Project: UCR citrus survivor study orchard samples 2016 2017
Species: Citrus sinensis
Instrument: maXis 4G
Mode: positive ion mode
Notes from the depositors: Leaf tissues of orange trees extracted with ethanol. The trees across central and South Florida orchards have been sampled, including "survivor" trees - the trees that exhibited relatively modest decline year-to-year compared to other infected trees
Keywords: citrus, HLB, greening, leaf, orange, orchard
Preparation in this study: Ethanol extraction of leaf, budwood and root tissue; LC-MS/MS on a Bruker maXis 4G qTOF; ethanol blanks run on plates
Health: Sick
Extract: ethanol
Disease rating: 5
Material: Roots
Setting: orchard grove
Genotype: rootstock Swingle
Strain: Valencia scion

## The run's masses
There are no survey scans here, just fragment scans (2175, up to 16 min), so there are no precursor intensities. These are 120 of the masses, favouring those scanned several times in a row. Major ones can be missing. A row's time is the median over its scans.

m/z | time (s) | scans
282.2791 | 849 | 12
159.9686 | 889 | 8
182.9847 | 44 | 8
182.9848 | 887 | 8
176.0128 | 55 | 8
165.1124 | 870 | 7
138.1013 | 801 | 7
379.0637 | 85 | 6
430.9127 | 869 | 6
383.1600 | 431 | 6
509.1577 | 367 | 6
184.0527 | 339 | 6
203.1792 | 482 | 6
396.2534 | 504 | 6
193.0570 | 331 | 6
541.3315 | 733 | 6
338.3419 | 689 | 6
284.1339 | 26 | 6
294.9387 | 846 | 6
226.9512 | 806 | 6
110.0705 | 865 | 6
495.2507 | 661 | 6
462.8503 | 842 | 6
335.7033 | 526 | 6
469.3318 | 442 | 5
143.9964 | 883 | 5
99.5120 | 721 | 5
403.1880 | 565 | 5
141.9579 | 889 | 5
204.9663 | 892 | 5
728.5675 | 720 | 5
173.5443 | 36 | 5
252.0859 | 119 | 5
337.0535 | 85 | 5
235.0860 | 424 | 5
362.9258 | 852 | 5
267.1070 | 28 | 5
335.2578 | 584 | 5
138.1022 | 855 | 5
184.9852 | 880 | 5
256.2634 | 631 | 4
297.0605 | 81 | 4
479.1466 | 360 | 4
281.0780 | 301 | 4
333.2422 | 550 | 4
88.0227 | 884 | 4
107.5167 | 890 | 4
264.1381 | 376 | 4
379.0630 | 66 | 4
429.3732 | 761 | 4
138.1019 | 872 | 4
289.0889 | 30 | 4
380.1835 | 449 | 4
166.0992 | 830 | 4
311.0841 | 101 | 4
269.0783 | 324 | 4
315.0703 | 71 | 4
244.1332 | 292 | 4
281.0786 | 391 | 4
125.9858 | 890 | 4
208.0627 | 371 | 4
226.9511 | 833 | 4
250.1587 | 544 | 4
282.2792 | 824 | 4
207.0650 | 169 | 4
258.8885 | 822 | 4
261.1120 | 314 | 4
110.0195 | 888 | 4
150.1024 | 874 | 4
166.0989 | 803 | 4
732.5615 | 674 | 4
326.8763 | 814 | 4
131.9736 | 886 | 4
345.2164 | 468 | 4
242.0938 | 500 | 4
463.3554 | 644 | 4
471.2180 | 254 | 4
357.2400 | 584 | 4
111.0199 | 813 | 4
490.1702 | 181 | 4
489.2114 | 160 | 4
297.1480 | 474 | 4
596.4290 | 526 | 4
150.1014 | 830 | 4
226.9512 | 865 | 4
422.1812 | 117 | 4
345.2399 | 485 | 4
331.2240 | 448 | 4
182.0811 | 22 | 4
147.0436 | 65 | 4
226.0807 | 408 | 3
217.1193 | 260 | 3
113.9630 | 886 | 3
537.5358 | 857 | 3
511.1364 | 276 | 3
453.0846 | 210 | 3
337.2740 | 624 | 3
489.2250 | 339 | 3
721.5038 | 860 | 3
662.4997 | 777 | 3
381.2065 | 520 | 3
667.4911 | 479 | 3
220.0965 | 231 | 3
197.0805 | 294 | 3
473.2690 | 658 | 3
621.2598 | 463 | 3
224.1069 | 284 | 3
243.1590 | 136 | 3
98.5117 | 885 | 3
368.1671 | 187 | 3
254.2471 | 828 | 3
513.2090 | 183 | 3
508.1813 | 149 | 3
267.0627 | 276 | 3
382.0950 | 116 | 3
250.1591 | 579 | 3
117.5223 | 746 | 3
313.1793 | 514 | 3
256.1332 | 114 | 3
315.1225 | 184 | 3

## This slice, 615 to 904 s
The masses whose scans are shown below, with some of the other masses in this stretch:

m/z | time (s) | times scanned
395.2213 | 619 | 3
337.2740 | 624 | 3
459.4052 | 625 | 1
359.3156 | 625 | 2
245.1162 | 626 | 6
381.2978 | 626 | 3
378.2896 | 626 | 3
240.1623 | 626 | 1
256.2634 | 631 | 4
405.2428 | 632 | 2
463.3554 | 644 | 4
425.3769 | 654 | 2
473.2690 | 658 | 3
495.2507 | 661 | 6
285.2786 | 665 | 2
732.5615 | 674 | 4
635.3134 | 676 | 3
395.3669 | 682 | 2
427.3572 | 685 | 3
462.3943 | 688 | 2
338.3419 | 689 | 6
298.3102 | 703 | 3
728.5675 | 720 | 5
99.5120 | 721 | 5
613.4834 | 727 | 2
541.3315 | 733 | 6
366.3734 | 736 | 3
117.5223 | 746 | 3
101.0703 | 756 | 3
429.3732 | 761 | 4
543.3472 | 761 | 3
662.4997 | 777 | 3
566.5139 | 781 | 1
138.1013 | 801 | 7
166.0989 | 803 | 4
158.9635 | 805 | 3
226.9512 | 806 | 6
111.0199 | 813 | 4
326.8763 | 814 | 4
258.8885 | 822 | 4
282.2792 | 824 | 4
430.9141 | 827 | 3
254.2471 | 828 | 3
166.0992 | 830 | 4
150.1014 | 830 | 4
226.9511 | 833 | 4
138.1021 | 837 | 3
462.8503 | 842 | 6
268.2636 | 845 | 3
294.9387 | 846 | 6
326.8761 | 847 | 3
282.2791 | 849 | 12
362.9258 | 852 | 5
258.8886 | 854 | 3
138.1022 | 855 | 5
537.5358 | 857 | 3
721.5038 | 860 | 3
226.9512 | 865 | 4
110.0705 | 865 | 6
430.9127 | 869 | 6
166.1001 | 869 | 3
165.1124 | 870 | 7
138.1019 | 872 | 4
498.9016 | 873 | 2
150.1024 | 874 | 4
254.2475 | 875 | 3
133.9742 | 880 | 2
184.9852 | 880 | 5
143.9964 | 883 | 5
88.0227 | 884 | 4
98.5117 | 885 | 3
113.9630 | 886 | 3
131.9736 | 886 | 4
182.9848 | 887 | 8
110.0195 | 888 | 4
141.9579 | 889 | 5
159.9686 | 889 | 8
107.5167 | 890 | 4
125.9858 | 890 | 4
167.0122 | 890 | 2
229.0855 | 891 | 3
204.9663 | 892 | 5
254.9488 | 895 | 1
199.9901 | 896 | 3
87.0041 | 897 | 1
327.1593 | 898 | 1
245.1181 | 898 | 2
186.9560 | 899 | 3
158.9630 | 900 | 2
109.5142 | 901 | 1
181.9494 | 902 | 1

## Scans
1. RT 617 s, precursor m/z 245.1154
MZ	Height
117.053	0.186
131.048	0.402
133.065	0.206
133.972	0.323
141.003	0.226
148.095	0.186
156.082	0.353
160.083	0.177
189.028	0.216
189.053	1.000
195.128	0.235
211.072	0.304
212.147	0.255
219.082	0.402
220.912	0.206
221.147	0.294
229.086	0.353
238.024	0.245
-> Precursor loses C4H8 to 189.053. Fragments with one fitting formula: 117.053 C5H9O3+.

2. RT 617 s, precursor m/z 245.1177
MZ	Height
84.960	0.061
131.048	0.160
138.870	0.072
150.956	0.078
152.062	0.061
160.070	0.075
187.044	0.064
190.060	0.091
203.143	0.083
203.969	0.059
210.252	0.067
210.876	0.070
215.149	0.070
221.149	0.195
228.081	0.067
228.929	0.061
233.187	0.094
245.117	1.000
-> Best ion formula, uncertain: C15H17O3+. A better scan would help confirm this.

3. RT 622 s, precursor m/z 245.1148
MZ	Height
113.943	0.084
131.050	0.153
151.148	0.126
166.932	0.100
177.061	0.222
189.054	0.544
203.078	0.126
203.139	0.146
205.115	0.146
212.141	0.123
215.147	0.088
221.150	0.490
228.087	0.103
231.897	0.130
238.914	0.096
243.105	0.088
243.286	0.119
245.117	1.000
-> Ion formula C15H17O3+; adduct and structure open. A better scan would help confirm this.

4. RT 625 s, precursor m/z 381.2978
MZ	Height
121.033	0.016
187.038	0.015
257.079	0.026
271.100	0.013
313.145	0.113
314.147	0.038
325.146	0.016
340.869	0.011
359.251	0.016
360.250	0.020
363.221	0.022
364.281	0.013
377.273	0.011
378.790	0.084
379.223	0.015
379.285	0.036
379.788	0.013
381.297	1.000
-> Ion formula C21H42NaO4+; adduct and structure open. This ion alone may not settle the call.

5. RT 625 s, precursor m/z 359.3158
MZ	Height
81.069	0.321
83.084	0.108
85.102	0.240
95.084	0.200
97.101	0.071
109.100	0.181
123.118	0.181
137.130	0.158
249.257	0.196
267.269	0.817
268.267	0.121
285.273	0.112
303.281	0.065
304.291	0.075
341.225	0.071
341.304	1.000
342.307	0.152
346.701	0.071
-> Precursor loses H2O to 341.304. Likely formula C21H42O4 ([M+H]+, ion C21H43O4+). Confidence 0.74.

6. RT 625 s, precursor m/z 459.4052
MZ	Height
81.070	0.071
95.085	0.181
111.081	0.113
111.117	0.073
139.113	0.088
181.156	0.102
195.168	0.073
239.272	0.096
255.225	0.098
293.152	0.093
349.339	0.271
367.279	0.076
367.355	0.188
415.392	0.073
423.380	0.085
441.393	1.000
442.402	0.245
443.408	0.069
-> Precursor loses H2O to 441.393. A weak lead: MG 24:0;O, C27H54O5, [M+H]+. Confidence 0.54.

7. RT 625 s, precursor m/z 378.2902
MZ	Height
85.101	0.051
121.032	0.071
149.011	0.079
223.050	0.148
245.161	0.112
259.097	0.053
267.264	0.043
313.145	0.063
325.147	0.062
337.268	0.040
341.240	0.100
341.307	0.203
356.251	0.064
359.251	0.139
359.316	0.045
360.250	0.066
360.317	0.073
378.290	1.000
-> Fragments with one fitting formula: 85.101 C6H13+.

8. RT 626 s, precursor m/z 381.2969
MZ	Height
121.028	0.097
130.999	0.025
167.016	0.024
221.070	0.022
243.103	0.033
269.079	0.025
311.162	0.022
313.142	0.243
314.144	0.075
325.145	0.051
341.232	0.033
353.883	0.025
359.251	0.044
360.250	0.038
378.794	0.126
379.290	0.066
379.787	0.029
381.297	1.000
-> Comes out with scan 5, and the two masses fit one molecule, C21H42O4, as [M+H]+ there and [M+Na]+ here. So this ion is probably C21H42NaO4+.

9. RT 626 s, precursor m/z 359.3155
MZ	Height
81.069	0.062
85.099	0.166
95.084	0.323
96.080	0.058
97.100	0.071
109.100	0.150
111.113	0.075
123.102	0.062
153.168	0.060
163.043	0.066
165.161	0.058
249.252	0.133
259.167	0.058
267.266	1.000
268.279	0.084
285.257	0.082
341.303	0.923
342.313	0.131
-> Precursor loses H2O to 341.303. Probably MG 18:0, C21H42O4, as [M+H]+. Confidence 0.73.

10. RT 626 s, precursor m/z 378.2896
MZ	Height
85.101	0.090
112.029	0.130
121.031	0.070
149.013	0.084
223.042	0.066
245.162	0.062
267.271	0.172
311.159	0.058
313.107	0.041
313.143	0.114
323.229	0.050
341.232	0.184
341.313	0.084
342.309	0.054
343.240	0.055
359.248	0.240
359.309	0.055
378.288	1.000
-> Fragments with one fitting formula: 85.101 C6H13+.

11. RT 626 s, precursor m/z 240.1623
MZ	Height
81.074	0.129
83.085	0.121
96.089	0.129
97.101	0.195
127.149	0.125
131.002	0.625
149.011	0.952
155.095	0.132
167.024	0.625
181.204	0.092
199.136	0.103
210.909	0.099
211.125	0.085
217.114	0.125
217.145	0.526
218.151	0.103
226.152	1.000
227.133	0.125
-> Fragments with one fitting formula: 127.149 C9H19+.

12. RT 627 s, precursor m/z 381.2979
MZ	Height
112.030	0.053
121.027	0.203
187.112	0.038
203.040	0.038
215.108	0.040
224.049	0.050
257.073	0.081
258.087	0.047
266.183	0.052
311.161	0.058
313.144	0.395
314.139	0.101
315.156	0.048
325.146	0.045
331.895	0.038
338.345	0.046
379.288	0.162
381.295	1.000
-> Appears at about the same time as scan 9, and the two masses fit one molecule, C21H42O4, as [M+H]+ there and [M+Na]+ here. That would make the ion C21H42NaO4+.

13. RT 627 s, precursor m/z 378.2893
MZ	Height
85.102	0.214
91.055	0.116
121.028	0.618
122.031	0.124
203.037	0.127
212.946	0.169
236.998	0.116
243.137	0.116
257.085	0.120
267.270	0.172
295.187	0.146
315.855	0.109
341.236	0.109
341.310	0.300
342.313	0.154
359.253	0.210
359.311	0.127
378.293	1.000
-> Precursor loses HCl to 342.313. Fragments with one fitting formula: 91.055 C7H7+, 85.102 C6H13+. Often a marker: 91.055 (benzyl or tropylium); isomers are possible.

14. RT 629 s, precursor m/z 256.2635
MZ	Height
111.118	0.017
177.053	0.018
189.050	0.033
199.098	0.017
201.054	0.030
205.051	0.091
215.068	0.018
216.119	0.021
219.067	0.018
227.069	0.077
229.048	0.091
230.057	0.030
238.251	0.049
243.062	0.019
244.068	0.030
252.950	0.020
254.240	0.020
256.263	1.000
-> Precursor loses H2O to 238.251. Best ion formula, uncertain: C16H34NO+.

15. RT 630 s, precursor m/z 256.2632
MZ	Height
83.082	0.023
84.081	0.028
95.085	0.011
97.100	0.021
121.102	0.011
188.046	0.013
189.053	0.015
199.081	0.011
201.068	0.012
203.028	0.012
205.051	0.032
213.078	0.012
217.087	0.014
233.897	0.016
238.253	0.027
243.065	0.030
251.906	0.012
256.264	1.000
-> Precursor loses H2O to 238.253. Best ion formula, uncertain: C16H34NO+.

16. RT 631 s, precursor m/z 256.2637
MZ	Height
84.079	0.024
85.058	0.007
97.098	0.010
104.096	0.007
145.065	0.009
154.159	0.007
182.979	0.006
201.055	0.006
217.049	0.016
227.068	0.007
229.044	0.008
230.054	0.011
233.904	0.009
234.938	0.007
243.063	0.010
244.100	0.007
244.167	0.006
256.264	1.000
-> Best ion formula, uncertain: C16H34NO+. A better scan would help confirm this.

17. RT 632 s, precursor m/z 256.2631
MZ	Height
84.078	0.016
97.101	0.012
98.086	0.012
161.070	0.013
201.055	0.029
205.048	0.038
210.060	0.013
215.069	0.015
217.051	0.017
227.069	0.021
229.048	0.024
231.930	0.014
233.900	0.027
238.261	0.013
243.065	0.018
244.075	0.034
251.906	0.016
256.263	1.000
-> Best ion formula, uncertain: C16H34NO+. A better scan would help confirm this.

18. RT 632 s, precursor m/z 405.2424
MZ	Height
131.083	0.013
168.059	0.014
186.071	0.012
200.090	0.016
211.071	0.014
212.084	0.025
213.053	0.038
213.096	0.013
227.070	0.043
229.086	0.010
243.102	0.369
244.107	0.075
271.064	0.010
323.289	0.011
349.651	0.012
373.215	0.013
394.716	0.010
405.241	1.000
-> Ranked ion formulas (unconfirmed): C19H37N2O5S+, score 0.12.

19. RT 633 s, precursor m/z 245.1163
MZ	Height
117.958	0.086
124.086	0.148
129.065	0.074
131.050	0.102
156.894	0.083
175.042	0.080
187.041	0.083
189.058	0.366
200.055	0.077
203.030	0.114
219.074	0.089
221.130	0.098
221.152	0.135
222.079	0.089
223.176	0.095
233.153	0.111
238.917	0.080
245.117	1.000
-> Best ion formula, uncertain: C15H17O3+. A better scan would help confirm this.

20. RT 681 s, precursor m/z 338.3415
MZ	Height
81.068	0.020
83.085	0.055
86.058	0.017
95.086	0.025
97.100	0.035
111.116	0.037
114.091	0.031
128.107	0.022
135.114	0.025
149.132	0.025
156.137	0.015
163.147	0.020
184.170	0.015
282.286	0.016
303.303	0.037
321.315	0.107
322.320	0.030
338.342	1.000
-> Ion formula C22H44NO+; adduct and structure open. Confidence 0.98.

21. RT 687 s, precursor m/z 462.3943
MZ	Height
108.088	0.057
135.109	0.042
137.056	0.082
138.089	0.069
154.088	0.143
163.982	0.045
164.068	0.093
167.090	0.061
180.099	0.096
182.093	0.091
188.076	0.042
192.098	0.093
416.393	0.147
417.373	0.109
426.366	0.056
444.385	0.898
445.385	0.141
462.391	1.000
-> Ion formula C29H52NO3+; adduct and structure open. Confidence 0.96.

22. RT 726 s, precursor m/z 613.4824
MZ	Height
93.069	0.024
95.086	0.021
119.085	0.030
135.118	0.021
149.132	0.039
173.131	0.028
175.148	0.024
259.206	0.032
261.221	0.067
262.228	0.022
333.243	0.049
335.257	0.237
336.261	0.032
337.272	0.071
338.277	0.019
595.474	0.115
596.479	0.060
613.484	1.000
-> Ion formula C39H65O5+; adduct and structure open. Confidence 1.00.

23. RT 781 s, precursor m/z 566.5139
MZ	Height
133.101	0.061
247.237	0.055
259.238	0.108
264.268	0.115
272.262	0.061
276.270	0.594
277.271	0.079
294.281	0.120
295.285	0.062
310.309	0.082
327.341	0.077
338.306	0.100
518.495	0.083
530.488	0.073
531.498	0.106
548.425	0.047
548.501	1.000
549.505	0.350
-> Likely formula C35H67NO4 ([M+H]+, ion C35H68NO4+). Confidence 0.96.

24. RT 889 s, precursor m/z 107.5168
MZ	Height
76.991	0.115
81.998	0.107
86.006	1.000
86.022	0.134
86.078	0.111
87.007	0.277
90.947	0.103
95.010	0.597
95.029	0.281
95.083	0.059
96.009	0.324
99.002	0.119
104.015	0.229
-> No annotation.

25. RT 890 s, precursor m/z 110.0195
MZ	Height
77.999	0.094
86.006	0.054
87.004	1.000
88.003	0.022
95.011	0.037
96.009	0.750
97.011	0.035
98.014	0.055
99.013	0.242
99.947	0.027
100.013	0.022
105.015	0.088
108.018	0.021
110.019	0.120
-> Likely inorganic or metal-containing ion. Confidence 0.81.

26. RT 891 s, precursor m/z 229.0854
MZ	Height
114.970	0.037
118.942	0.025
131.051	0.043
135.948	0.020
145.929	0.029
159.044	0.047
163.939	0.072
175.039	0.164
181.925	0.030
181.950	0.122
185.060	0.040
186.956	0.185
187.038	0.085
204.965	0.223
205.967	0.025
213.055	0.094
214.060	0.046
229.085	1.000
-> Precursor loses C3H6 to 187.038. Likely formula C14H12O3 ([M+H]+, ion C14H13O3+).

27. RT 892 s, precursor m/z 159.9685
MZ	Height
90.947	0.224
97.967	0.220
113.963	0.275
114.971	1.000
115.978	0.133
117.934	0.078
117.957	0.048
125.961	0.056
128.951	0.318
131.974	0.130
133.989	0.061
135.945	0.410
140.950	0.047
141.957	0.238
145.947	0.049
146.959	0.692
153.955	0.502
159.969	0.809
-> Likely inorganic or metal-containing ion. Confidence 0.80.

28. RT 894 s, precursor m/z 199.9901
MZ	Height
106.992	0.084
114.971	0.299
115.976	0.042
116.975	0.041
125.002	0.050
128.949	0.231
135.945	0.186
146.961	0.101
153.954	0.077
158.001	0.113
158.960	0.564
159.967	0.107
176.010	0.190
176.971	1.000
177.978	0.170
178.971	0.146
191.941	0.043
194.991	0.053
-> Likely inorganic or metal-containing ion. Confidence 0.80.

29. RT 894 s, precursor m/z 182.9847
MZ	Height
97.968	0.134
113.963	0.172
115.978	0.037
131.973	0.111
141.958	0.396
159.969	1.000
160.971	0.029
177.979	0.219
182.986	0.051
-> Likely inorganic or metal-containing ion. Confidence 0.80.

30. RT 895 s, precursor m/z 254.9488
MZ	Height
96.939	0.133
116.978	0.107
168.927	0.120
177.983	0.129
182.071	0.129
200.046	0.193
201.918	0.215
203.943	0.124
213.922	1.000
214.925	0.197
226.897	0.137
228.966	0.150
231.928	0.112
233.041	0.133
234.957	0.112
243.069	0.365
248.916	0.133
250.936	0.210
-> Best ion formula, uncertain: C7H6Cl3N2O2+. Much of the strong signal is not assigned to this ion.

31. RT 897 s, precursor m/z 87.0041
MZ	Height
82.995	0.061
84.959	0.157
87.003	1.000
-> Likely inorganic or metal-containing ion. A better scan would help confirm this. Confidence 0.78.

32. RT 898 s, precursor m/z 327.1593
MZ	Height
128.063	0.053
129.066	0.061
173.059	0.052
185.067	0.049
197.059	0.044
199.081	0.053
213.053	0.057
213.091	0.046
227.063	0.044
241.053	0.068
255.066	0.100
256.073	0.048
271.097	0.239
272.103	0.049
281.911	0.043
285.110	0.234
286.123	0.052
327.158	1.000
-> Precursor loses C4H8 to 271.097. Best ion formula, uncertain: C20H23O4+.

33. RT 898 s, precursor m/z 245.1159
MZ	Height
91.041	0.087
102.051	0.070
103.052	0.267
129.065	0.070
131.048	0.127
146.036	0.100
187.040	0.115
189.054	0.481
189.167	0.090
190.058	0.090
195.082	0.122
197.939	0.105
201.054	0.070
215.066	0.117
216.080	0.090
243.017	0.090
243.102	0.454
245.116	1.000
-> Precursor loses C4H8 to 189.054. Tentatively Osthole, COc1ccc2ccc(=O)oc2c1CC=C(C)C or a related isomer (C15H16O3, [M+H]+).

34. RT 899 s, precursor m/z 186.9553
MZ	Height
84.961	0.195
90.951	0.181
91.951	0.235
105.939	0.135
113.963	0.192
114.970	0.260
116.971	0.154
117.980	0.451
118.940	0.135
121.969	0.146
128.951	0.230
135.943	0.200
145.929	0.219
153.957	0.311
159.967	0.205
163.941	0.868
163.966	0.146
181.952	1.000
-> Likely inorganic or metal-containing ion. Confidence 0.80.

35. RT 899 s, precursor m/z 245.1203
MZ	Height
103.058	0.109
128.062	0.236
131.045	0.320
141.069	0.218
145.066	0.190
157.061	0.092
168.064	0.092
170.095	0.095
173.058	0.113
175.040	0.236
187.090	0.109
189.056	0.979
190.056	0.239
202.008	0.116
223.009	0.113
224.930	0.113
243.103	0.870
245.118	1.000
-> No confident match or formula.

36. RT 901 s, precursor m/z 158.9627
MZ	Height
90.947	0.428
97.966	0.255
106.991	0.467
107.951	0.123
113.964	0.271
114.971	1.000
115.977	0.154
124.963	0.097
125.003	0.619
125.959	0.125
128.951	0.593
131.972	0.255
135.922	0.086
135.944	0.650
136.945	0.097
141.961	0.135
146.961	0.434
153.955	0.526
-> Likely salt cluster ion. Confidence 0.80.

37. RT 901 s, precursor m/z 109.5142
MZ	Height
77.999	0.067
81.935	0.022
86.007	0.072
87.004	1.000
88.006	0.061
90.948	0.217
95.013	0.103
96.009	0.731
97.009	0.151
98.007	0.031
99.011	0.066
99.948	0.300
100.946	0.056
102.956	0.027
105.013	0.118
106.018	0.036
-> No confident match or formula.

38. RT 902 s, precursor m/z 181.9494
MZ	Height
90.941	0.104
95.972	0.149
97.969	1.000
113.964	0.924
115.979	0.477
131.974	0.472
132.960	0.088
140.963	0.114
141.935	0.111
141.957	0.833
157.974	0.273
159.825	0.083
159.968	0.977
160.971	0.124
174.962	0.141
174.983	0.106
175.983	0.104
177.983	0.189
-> Likely inorganic or metal-containing ion. Confidence 0.80.

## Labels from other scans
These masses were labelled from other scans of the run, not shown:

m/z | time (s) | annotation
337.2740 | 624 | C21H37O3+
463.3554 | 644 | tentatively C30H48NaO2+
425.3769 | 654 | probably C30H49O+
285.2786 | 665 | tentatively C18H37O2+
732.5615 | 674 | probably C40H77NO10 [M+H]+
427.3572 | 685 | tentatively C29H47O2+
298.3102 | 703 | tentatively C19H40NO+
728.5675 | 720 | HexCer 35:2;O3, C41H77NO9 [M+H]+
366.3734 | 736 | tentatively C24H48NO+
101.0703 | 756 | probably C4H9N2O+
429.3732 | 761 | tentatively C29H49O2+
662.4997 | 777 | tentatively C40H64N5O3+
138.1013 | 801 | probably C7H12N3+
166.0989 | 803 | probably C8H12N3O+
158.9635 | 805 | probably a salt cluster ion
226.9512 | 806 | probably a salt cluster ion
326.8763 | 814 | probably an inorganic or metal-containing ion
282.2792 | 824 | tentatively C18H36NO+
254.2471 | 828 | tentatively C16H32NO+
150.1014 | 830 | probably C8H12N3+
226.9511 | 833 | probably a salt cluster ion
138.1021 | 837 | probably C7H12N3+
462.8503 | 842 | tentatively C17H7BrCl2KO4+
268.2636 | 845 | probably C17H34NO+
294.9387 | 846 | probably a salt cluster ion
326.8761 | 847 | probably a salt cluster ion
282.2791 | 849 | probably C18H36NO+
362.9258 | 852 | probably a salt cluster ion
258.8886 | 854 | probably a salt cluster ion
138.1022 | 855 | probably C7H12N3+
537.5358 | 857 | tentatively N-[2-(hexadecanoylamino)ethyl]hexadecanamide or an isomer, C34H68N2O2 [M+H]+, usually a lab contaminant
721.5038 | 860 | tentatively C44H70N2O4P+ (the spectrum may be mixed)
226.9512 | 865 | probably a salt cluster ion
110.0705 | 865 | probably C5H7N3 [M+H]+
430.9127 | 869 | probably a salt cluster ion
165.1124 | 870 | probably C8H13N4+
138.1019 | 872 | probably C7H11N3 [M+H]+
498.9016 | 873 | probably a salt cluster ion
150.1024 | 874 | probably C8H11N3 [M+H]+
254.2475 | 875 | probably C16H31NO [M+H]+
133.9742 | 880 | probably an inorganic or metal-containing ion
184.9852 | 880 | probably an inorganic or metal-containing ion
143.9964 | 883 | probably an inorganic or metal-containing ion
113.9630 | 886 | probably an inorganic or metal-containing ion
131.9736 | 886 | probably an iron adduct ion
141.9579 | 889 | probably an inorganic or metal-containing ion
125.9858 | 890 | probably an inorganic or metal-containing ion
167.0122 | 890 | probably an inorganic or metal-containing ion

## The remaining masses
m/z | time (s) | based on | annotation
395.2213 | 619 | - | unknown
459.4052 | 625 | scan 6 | tentatively MG 24:0;O, C27H54O5 [M+H]+
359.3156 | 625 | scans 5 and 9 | likely MG 18:0, C21H42O4 [M+H]+
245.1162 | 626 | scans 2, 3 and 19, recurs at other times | tentatively C15H17O3+ (perhaps background, or a peak's tail)
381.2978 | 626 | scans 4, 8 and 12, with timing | probably [M+Na]+ of the molecule that gives 359.3156 (likely MG 18:0)
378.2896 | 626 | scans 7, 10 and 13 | unknown
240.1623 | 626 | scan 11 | unknown
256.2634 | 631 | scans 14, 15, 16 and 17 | tentatively C16H34NO+
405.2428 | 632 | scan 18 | unknown
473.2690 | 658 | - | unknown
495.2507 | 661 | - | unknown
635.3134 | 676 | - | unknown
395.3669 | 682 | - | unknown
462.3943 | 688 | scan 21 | C29H52NO3+
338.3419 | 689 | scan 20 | C22H44NO+
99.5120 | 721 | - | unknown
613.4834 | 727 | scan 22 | C39H65O5+
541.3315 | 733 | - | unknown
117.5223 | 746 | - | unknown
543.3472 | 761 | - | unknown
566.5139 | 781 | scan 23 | probably C35H67NO4 [M+H]+
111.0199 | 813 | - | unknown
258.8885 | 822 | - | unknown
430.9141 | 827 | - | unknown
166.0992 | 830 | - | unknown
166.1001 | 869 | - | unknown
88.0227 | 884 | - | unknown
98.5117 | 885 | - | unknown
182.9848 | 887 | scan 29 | probably an inorganic or metal-containing ion
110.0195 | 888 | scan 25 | probably an inorganic or metal-containing ion
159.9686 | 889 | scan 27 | probably an inorganic or metal-containing ion
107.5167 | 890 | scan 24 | unknown
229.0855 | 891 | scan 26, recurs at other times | probably C14H12O3 [M+H]+ (perhaps background, or a peak's tail)
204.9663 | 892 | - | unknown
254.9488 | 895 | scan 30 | tentatively C7H6Cl3N2O2+ (the spectrum may be mixed)
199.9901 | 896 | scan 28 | probably an inorganic or metal-containing ion
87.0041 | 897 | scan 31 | probably an inorganic or metal-containing ion
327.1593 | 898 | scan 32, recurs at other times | tentatively C20H23O4+ (perhaps background, or a peak's tail)
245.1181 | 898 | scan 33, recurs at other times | tentatively Osthole or an isomer, C15H16O3 [M+H]+ (perhaps background, or a peak's tail)
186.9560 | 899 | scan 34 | probably an inorganic or metal-containing ion
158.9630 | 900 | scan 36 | probably a salt cluster ion
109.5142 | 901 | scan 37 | unknown
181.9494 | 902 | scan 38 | probably an inorganic or metal-containing ion

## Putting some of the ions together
- At 625 s, 2 masses probably come from one molecule, likely MG 18:0 (C21H42O4): 359.3156 [M+H]+ and 381.2978 [M+Na]+.